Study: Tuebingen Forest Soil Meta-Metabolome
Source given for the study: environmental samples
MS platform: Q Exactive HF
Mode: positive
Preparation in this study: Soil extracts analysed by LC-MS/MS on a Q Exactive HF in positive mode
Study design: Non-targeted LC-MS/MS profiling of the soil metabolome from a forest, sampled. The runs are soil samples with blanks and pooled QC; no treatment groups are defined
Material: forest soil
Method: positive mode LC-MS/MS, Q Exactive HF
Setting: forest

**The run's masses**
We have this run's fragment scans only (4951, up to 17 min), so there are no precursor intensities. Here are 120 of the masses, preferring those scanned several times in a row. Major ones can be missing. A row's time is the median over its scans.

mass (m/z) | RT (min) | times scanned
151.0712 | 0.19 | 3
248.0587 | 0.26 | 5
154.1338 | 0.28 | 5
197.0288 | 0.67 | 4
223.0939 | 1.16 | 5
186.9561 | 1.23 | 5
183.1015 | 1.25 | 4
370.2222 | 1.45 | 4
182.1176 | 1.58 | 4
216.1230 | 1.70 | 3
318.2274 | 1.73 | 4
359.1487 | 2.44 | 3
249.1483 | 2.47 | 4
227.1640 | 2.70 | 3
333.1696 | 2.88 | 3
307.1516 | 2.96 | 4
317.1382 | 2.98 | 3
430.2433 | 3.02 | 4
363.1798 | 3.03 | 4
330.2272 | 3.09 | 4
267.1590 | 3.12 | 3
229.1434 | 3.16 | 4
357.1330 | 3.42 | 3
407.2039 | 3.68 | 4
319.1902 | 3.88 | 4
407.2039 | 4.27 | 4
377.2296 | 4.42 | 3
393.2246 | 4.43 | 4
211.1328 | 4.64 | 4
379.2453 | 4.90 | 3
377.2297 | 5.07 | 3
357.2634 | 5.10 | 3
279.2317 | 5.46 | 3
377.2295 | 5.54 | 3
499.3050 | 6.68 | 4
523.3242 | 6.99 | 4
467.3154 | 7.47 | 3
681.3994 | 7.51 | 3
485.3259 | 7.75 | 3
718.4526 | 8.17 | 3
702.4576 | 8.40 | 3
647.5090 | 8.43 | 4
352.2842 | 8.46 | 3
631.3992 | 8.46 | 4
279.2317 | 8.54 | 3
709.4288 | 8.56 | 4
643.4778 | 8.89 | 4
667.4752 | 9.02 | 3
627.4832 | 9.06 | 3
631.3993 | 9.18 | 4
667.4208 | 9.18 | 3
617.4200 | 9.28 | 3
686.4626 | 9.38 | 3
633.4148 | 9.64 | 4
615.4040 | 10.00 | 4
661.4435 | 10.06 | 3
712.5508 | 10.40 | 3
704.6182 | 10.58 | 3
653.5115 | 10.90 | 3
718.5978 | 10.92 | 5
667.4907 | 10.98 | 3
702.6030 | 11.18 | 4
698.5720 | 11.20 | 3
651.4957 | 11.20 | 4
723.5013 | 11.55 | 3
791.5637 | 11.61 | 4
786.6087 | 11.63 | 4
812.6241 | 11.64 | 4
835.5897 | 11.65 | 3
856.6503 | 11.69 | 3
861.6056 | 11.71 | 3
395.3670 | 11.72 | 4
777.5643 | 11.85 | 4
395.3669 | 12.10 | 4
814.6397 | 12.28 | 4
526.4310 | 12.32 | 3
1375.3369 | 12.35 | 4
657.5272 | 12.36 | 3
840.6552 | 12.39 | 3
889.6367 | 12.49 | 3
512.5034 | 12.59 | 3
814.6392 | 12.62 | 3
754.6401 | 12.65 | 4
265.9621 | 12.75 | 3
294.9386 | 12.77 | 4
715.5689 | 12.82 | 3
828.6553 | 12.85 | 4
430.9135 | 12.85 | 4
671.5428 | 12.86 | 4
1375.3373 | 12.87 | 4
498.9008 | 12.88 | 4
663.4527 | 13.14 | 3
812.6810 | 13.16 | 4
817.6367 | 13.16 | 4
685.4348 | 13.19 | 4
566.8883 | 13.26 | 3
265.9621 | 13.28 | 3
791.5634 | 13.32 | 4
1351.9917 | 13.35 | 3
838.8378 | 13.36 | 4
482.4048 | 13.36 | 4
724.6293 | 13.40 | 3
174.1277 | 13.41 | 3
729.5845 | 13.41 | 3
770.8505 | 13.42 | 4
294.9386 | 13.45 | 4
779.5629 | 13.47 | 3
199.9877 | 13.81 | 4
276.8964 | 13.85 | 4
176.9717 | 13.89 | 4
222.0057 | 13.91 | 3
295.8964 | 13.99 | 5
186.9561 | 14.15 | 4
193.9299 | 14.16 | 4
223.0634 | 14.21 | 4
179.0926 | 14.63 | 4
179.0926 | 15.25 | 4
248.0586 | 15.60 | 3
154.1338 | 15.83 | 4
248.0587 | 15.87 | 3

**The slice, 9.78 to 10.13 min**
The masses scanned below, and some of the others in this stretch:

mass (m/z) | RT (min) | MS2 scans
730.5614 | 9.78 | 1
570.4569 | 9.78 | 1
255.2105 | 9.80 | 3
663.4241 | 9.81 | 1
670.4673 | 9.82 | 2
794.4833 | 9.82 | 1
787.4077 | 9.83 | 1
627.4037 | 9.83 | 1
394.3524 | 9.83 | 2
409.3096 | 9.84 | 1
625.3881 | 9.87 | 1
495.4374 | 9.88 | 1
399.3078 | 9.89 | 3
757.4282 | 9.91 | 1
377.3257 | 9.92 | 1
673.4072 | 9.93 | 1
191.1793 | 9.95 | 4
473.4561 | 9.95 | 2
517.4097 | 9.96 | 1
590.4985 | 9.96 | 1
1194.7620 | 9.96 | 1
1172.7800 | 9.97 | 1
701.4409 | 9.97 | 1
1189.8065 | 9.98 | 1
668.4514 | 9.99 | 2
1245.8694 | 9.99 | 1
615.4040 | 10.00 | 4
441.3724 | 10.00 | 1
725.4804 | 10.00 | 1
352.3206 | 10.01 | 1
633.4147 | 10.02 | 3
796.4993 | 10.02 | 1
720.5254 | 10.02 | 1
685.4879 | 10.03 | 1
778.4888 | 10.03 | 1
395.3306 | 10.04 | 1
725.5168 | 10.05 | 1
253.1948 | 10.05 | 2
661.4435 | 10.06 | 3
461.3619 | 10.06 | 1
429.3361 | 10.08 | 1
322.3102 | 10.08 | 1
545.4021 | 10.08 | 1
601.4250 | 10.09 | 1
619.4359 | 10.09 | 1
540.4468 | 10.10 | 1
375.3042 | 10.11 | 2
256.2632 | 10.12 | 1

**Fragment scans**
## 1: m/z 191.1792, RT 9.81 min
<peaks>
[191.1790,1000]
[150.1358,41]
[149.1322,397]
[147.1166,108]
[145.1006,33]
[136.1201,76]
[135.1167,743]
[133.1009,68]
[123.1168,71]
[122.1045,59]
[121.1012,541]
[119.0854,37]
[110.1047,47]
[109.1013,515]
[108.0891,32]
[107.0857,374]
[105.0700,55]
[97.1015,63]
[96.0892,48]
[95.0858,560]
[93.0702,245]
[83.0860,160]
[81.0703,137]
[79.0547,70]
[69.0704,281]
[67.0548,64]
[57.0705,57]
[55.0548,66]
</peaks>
Composition C14H23+; not identified further. (p = 1.00).
Assigned peaks: 55.0548: C4H7+; 57.0705: C4H9+; 67.0548: C5H7+; 69.0704: C5H9+; 79.0547: C6H7+; 81.0703: C6H9+; 83.0860: C6H11+; 93.0702: C7H9+; 95.0858: C7H11+; 97.1015: C7H13+; 105.0700: C8H9+; 107.0857: C8H11+; 109.1013: C8H13+; 119.0854: C9H11+; 149.1322: C11H17+; 191.1790: precursor

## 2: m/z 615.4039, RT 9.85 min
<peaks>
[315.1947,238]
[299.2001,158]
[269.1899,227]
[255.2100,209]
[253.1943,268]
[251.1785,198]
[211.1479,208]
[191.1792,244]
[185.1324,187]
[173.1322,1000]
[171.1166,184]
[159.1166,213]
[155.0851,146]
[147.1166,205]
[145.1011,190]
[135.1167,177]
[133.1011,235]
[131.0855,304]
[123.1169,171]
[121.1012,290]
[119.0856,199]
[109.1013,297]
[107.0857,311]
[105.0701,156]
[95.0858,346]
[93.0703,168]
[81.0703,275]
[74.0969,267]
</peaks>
Low-mass fragments fit 119.0856 C9H11+, 109.1013 C8H13+, 107.0857 C8H11+, 105.0701 C8H9+, 95.0858 C7H11+, 93.0703 C7H9+, 81.0703 C6H9+, 74.0969 C4H12N+. No confident formula. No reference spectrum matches.

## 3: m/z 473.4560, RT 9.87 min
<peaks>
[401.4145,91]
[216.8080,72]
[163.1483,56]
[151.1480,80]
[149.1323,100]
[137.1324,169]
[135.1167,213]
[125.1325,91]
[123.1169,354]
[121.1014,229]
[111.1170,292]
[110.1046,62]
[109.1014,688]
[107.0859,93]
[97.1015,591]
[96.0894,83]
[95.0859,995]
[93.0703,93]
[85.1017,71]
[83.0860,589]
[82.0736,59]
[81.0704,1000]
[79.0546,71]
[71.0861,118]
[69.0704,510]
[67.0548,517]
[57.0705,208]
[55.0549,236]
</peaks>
Likely formula C29H60O4 ([M+H]+, ion C29H61O4+). (p = 0.96). Likely class: Fatty Acyls.
Assigned peaks: 55.0549: C4H7+; 57.0705: C4H9+; 67.0548: C5H7+; 69.0704: C5H9+; 71.0861: C5H11+; 79.0546: C6H7+; 81.0704: C6H9+; 83.0860: C6H11+; 85.1017: C6H13+; 93.0703: C7H9+; 95.0859: C7H11+; 97.1015: C7H13+; 107.0859: C8H11+; 109.1014: C8H13+; 111.1170: C8H15+; 125.1325: C9H17+; 137.1324: C10H17+; 149.1323: C11H17+; 151.1480: C11H19+; 163.1483: C12H19+; 401.4145: C29H53+

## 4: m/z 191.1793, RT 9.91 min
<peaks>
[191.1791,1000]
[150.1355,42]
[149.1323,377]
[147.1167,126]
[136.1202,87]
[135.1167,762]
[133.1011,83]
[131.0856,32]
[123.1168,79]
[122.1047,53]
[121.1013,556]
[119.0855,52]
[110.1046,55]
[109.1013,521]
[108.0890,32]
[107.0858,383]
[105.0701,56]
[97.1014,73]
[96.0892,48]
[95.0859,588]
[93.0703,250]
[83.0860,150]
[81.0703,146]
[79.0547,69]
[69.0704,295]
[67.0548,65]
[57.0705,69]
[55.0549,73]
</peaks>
Composition C14H23+; not identified further. (p = 1.00).
Assigned peaks: 55.0549: C4H7+; 57.0705: C4H9+; 67.0548: C5H7+; 69.0704: C5H9+; 79.0547: C6H7+; 81.0703: C6H9+; 83.0860: C6H11+; 93.0703: C7H9+; 95.0859: C7H11+; 97.1014: C7H13+; 105.0701: C8H9+; 107.0858: C8H11+; 109.1013: C8H13+; 119.0855: C9H11+; 149.1323: C11H17+; 191.1791: precursor

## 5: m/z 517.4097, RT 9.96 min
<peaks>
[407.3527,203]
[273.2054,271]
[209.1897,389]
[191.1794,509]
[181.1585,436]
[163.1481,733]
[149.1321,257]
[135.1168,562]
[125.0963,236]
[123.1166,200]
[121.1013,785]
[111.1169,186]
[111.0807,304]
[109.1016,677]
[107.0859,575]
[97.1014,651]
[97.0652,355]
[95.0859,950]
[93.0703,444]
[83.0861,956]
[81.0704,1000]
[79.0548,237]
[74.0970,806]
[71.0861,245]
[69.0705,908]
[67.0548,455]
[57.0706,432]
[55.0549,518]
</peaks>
Likely formula C29H56O7 ([M+H]+, ion C29H57O7+). (p = 0.94).
Assigned peaks: 55.0549: C4H7+; 57.0706: C4H9+; 67.0548: C5H7+; 69.0705: C5H9+; 71.0861: C5H11+; 79.0548: C6H7+; 81.0704: C6H9+; 83.0861: C6H11+; 93.0703: C7H9+; 95.0859: C7H11+; 97.0652: C6H9O+; 97.1014: C7H13+; 107.0859: C8H11+; 109.1016: C8H13+; 111.0807: C7H11O+; 111.1169: C8H15+; 125.0963: C8H13O+; 149.1321: C11H17+; 163.1481: C12H19+; 181.1585: C12H21O+; 191.1794: C14H23+; 209.1897: C14H25O+; 273.2054: C15H29O4+; 407.3527: C26H47O3+

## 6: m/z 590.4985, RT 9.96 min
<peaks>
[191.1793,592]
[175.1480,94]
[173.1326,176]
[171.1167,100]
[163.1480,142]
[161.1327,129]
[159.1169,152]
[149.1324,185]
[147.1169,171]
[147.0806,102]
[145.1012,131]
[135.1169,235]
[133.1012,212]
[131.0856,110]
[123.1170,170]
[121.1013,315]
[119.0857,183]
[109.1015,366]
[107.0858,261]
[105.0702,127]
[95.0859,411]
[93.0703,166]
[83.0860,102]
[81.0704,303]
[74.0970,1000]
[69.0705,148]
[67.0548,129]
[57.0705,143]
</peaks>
Low-mass fragments fit 163.1480 C12H19+, 161.1327 C12H17+, 149.1324 C11H17+, 119.0857 C9H11+, 109.1015 C8H13+, 107.0858 C8H11+, 105.0702 C8H9+, 95.0859 C7H11+, 93.0703 C7H9+, 83.0860 C6H11+, 81.0704 C6H9+. No confident formula. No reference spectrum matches.

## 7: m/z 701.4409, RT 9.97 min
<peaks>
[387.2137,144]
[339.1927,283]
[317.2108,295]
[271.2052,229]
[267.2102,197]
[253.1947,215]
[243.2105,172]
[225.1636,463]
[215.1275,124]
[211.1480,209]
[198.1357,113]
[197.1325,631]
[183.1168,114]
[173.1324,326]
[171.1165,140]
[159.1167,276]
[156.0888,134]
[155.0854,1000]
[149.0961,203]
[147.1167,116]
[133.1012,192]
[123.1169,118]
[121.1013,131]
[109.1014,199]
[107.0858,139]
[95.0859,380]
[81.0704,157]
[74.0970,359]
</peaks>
Low-mass fragments fit 155.0854 C12H11+, 109.1014 C8H13+, 107.0858 C8H11+, 95.0859 C7H11+, 81.0704 C6H9+, 74.0970 C4H12N+. No confident formula. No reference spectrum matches.

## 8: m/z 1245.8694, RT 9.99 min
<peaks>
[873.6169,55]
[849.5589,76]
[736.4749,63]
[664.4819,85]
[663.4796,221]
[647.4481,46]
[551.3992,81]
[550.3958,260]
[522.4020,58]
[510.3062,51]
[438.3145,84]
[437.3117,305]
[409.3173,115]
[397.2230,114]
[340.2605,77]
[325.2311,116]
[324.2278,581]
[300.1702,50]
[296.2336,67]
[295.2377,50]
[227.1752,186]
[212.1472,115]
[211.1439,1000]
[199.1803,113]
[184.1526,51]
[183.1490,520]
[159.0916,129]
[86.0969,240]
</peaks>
Low-mass fragments fit 159.0916 C10H11N2+, 86.0969 C5H12N+. Commonly read as 86.0969 (leucine or isoleucine immonium), though other structures fit. No confident formula. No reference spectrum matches.

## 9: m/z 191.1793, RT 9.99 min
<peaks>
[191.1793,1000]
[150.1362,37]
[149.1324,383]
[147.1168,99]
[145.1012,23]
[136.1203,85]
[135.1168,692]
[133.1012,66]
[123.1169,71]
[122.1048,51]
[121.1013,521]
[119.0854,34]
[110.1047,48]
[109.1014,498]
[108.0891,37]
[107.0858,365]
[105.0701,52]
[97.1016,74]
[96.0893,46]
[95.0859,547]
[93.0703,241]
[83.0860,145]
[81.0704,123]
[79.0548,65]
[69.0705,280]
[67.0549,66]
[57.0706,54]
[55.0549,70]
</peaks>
Composition C14H23+; not identified further. (p = 1.00).
Assigned peaks: 55.0549: C4H7+; 57.0706: C4H9+; 67.0549: C5H7+; 69.0705: C5H9+; 79.0548: C6H7+; 81.0704: C6H9+; 83.0860: C6H11+; 93.0703: C7H9+; 95.0859: C7H11+; 97.1016: C7H13+; 105.0701: C8H9+; 107.0858: C8H11+; 109.1014: C8H13+; 119.0854: C9H11+; 149.1324: C11H17+; 191.1793: precursor

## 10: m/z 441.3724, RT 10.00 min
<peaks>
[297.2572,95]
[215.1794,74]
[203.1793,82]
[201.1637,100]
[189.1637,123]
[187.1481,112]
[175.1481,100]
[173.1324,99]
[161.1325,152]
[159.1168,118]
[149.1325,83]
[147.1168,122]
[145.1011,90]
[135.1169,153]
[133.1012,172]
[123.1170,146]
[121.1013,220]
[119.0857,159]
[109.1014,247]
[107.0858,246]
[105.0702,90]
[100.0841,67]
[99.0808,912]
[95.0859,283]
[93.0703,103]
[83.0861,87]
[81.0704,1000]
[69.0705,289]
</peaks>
Composition C30H49O2+; not identified further. (p = 1.00). Likely class: Prenol lipids.
Assigned peaks: 69.0705: C5H9+; 81.0704: C6H9+; 83.0861: C6H11+; 93.0703: C7H9+; 95.0859: C7H11+; 99.0808: C6H11O+; 105.0702: C8H9+; 107.0858: C8H11+; 109.1014: C8H13+; 119.0857: C9H11+; 149.1325: C11H17+; 161.1325: C12H17+; 175.1481: C13H19+; 187.1481: C14H19+; 189.1637: C14H21+; 201.1637: C15H21+; 203.1793: C15H23+; 215.1794: C16H23+; 297.2572: C22H33+

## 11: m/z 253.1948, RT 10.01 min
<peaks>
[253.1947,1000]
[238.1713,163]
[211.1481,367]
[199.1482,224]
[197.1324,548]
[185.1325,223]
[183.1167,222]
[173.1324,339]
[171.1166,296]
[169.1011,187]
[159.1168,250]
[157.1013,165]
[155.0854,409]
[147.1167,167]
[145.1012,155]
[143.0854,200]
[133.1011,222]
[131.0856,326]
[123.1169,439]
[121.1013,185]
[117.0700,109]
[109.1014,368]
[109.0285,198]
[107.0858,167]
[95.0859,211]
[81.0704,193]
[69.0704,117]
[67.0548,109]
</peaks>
Composition C19H25+; not identified further. (p = 1.00).
Assigned peaks: 67.0548: C5H7+; 69.0704: C5H9+; 81.0704: C6H9+; 95.0859: C7H11+; 107.0858: C8H11+; 109.1014: C8H13+; 117.0700: C9H9+; 143.0854: C11H11+; 155.0854: C12H11+; 169.1011: C13H13+; 183.1167: C14H15+; 185.1325: C14H17+; 197.1324: C15H17+; 199.1482: C15H19+; 211.1481: C16H19+; 238.1713: C18H22+•; 253.1947: precursor

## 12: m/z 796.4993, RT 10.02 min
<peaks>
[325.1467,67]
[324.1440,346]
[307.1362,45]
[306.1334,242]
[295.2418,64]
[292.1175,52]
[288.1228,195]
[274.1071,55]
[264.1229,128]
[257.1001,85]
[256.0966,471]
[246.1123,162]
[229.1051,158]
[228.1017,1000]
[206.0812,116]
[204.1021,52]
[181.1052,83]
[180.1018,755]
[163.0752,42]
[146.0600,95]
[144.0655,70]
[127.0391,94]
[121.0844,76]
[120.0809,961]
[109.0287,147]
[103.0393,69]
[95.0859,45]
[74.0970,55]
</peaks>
Composition C46H70NO10+; not identified further. (p = 0.98). Likely class: Prenol lipids.
Assigned peaks: 74.0970: C4H12N+; 95.0859: C7H11+; 103.0393: C4H7O3+; 109.0287: C6H5O2+; 120.0809: C8H10N+; 127.0391: C6H7O3+; 144.0655: C6H10NO3+; 146.0600: C9H8NO+; 163.0752: C10H11O2+; 180.1018: C10H14NO2+; 204.1021: C12H14NO2+; 206.0812: C11H12NO3+; 228.1017: C14H14NO2+; 246.1123: C14H16NO3+; 256.0966: C15H14NO3+; 264.1229: C14H18NO4+; 274.1071: C15H16NO4+; 288.1228: C16H18NO4+; 292.1175: C15H18NO5+; 295.2418: C22H31+; 306.1334: C16H20NO5+; 324.1440: C16H22NO6+

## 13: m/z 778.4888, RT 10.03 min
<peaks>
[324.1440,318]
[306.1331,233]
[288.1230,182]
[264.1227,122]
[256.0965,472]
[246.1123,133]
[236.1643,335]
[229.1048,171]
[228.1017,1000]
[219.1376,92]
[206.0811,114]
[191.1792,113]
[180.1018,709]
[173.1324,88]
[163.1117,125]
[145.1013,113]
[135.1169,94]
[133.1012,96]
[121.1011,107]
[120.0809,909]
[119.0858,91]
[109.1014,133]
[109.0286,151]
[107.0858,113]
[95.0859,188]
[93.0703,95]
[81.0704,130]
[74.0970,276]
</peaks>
Composition C46H68NO9+; not identified further. (p = 0.97). Likely class: Prenol lipids.
Assigned peaks: 74.0970: C4H12N+; 81.0704: C6H9+; 93.0703: C7H9+; 95.0859: C7H11+; 107.0858: C8H11+; 109.0286: C6H5O2+; 109.1014: C8H13+; 119.0858: C9H11+; 120.0809: C8H10N+; 163.1117: C11H15O+; 180.1018: C10H14NO2+; 191.1792: C14H23+; 206.0811: C11H12NO3+; 219.1376: C14H19O2+; 228.1017: C14H14NO2+; 236.1643: C14H22NO2+; 246.1123: C14H16NO3+; 256.0965: C15H14NO3+; 264.1227: C14H18NO4+; 288.1230: C16H18NO4+; 306.1331: C16H20NO5+; 324.1440: C16H22NO6+

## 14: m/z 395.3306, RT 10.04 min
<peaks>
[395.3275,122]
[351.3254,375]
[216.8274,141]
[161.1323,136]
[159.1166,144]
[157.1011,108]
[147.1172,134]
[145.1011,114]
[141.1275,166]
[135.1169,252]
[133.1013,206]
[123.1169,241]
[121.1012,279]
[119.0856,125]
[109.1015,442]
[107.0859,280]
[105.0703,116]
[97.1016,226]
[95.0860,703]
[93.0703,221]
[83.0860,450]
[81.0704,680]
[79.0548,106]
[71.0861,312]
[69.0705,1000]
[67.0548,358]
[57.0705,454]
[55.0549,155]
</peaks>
Composition C28H43O+; not identified further. (p = 1.00). Likely class: Steroids and steroid derivatives.
Candidates, with the chance of each: Cerevisterol, CC(C)C(C)C=CC(C)C1CCC2C3=CC(O)C4(O)CC(O)CCC4(C)C3CCC21C as [M+H-2H2O]+ 0.11; CC(C)=C(C)C=CC(C)C1CCC2C3=CC=C4CC(O)CCC4(C)C3CCC21C as [M+H]+ 0.10; CC(C)=C(C)C=CC(C)C1CCC2C3=CC=C4CCCC(O)C4(C)C3CCC21C as [M+H]+ 0.08; something else 0.71
Assigned peaks: 55.0549: C4H7+; 57.0705: C4H9+; 67.0548: C5H7+; 69.0705: C5H9+; 71.0861: C5H11+; 79.0548: C6H7+; 81.0704: C6H9+; 83.0860: C6H11+; 93.0703: C7H9+; 95.0860: C7H11+; 97.1016: C7H13+; 105.0703: C8H9+; 107.0859: C8H11+; 109.1015: C8H13+; 119.0856: C9H11+; 141.1275: C9H17O+; 161.1323: C12H17+; 395.3275: precursor

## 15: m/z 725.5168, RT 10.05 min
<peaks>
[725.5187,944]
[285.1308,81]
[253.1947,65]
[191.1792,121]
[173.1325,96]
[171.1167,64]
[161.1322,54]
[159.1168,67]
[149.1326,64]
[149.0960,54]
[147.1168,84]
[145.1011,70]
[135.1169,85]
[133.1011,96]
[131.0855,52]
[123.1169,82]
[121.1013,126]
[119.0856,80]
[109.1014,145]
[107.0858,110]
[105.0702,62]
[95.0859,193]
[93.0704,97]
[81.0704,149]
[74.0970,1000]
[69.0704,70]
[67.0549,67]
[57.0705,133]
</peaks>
Low-mass fragments fit 149.1326 C11H17+, 119.0856 C9H11+, 109.1014 C8H13+, 107.0858 C8H11+, 105.0702 C8H9+, 95.0859 C7H11+, 93.0704 C7H9+, 81.0704 C6H9+, 74.0970 C4H12N+, 69.0704 C5H9+. No confident formula. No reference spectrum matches.

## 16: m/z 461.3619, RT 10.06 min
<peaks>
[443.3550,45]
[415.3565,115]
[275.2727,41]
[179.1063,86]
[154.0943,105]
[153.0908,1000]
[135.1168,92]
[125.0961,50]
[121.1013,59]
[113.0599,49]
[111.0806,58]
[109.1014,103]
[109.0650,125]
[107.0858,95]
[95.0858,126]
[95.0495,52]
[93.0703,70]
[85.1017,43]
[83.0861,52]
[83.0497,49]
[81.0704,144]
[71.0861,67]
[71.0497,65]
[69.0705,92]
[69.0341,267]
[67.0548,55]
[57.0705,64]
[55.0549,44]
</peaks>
Composition C29H49O4+; not identified further. (p = 0.99).
Assigned peaks: 55.0549: C4H7+; 57.0705: C4H9+; 67.0548: C5H7+; 69.0341: C4H5O+; 69.0705: C5H9+; 71.0497: C4H7O+; 71.0861: C5H11+; 81.0704: C6H9+; 83.0497: C5H7O+; 83.0861: C6H11+; 85.1017: C6H13+; 93.0703: C7H9+; 95.0495: C6H7O+; 95.0858: C7H11+; 107.0858: C8H11+; 109.0650: C7H9O+; 109.1014: C8H13+; 111.0806: C7H11O+; 113.0599: C6H9O2+; 125.0961: C8H13O+; 153.0908: C9H13O2+; 179.1063: C11H15O2+; 275.2727: C20H35+; 415.3565: C28H47O2+

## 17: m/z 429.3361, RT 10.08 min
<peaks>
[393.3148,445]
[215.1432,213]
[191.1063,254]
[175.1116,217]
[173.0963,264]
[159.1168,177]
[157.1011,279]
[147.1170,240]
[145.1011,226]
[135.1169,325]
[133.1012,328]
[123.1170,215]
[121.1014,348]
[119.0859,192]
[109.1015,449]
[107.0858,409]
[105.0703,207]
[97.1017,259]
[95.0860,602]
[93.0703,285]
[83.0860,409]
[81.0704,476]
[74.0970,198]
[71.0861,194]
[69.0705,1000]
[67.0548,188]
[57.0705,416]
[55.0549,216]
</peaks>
Composition C28H45O3+; not identified further. Another ion of the same compound would help confirm this. (p = 0.98).
Assigned peaks: 55.0549: C4H7+; 57.0705: C4H9+; 67.0548: C5H7+; 69.0705: C5H9+; 71.0861: C5H11+; 81.0704: C6H9+; 83.0860: C6H11+; 93.0703: C7H9+; 95.0860: C7H11+; 97.1017: C7H13+; 105.0703: C8H9+; 107.0858: C8H11+; 109.1015: C8H13+; 119.0859: C9H11+; 173.0963: C12H13O+; 175.1116: C12H15O+; 191.1063: C12H15O2+; 215.1432: C15H19O+; 393.3148: C28H41O+

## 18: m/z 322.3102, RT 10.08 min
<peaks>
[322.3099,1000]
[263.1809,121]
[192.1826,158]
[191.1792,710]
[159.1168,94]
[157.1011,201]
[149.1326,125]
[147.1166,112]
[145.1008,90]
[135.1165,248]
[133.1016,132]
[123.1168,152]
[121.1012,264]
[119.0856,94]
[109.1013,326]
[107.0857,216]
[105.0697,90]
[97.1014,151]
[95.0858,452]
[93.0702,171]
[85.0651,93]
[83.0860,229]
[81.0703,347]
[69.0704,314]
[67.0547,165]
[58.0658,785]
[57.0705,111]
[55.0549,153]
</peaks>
Ion formula probably C21H40NO+. (p = 0.59).
Assigned peaks: 55.0549: C4H7+; 57.0705: C4H9+; 58.0658: C3H8N+; 67.0547: C5H7+; 69.0704: C5H9+; 81.0703: C6H9+; 83.0860: C6H11+; 85.0651: C5H9O+; 93.0702: C7H9+; 95.0858: C7H11+; 97.1014: C7H13+; 105.0697: C8H9+; 107.0857: C8H11+; 109.1013: C8H13+; 119.0856: C9H11+; 149.1326: C11H17+; 191.1792: C14H23+; 322.3099: precursor

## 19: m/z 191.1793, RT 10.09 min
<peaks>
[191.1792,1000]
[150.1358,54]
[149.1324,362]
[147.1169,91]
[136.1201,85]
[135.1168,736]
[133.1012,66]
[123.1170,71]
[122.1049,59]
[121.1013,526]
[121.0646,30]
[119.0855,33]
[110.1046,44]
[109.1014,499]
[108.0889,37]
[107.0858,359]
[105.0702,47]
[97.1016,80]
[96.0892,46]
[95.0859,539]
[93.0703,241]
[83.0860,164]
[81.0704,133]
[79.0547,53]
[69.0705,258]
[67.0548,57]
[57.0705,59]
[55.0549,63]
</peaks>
Composition C14H23+; not identified further. (p = 1.00).
Assigned peaks: 55.0549: C4H7+; 57.0705: C4H9+; 67.0548: C5H7+; 69.0705: C5H9+; 79.0547: C6H7+; 81.0704: C6H9+; 83.0860: C6H11+; 93.0703: C7H9+; 95.0859: C7H11+; 97.1016: C7H13+; 105.0702: C8H9+; 107.0858: C8H11+; 109.1014: C8H13+; 119.0855: C9H11+; 149.1324: C11H17+; 191.1792: precursor

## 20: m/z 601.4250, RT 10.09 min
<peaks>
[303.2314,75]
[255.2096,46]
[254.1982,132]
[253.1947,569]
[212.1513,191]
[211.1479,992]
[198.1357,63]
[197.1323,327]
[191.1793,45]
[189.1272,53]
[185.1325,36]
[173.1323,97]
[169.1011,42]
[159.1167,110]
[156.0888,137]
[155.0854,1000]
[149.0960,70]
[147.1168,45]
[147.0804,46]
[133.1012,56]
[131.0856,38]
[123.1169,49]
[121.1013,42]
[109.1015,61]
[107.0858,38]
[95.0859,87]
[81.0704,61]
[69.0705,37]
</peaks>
Ion formula probably C40H57O4+. (p = 0.86). Likely class: Prenol lipids.
Assigned peaks: 81.0704: C6H9+; 95.0859: C7H11+; 109.1015: C8H13+; 147.0804: C10H11O+; 155.0854: C12H11+; 169.1011: C13H13+; 189.1272: C13H17O+; 191.1793: C14H23+; 197.1323: C15H17+; 211.1479: C16H19+; 253.1947: C19H25+; 303.2314: C20H31O2+

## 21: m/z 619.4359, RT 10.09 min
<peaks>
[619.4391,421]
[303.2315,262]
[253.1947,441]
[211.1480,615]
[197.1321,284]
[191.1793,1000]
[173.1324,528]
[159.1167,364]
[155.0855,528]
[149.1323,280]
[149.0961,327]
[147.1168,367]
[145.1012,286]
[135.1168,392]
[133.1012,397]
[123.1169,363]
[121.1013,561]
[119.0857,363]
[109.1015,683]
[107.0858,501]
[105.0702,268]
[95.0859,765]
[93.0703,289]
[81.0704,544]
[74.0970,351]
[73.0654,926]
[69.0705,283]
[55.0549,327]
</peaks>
Composition C40H59O5+; not identified further. (p = 0.94). Likely class: Prenol lipids.
Assigned peaks: 55.0549: C4H7+; 69.0705: C5H9+; 73.0654: C4H9O+; 81.0704: C6H9+; 93.0703: C7H9+; 95.0859: C7H11+; 105.0702: C8H9+; 107.0858: C8H11+; 109.1015: C8H13+; 119.0857: C9H11+; 149.1323: C11H17+; 155.0855: C12H11+; 191.1793: C14H23+; 197.1321: C15H17+; 211.1480: C16H19+; 253.1947: C19H25+; 303.2315: C20H31O2+; 619.4391: precursor

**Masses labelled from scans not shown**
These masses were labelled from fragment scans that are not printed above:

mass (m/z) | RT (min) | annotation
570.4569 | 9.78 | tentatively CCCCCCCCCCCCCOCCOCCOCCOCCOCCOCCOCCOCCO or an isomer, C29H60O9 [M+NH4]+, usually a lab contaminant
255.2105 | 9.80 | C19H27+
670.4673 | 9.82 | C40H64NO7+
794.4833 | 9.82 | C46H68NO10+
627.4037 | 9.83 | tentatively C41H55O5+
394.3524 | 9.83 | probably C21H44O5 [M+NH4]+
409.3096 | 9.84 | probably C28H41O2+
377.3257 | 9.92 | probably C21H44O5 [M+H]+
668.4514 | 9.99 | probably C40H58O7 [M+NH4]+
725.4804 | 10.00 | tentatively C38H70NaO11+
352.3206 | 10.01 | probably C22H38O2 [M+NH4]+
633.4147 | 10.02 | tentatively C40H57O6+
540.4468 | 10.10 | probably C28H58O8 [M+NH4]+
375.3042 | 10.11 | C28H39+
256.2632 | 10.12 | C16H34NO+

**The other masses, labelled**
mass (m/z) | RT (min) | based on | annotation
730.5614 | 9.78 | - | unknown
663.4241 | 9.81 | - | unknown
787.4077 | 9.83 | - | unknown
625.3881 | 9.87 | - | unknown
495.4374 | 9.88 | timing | probably [M+Na]+ of the molecule that gives 473.4561 (C29H60O4)
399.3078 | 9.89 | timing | probably [M+Na]+ of the molecule that gives 377.3257 (C21H44O5)
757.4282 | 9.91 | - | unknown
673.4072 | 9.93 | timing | probably [M+Na]+ of the molecule that gives 668.4514 (C40H58O7)
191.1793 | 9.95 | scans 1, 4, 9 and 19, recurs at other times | C14H23+ (perhaps background, or a peak's tail)
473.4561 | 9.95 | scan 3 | probably C29H60O4 [M+H]+
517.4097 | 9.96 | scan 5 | probably C29H56O7 [M+H]+
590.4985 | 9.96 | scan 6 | unknown
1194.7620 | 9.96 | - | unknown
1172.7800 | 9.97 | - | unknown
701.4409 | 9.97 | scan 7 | unknown
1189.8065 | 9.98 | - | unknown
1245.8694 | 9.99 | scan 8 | unknown
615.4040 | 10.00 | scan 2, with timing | probably [M+H-2H2O]+ of the molecule that gives 668.4514 (C40H58O7)
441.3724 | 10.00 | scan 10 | C30H49O2+
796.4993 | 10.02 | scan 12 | C46H70NO10+
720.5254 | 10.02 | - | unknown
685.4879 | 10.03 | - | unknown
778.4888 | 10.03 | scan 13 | C46H68NO9+
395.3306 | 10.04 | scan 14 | C28H43O+
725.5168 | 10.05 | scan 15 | unknown
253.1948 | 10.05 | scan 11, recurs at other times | C19H25+ (perhaps background, or a peak's tail)
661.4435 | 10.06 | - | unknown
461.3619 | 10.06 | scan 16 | C29H49O4+
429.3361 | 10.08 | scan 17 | probably C28H45O3+
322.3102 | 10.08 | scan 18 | tentatively C21H40NO+
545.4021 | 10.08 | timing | probably [M+Na]+ of the molecule that gives 540.4468 (C28H58O8)
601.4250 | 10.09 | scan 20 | tentatively C40H57O4+
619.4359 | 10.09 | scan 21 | C40H59O5+

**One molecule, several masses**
- At 9.92 min, 2 masses probably come from one molecule, C21H44O5: 377.3257 [M+H]+ and 399.3078 [M+Na]+.
- At 9.95 min, 2 masses probably come from one molecule, C29H60O4: 473.4561 [M+H]+ and 495.4374 [M+Na]+.
- At 9.99 min, 3 masses probably come from one molecule, C40H58O7: 668.4514 [M+NH4]+, 673.4072 [M+Na]+ and 615.4040 [M+H-2H2O]+.
- At 10.10 min, 2 masses probably come from one molecule, C28H58O8: 540.4468 [M+NH4]+ and 545.4021 [M+Na]+.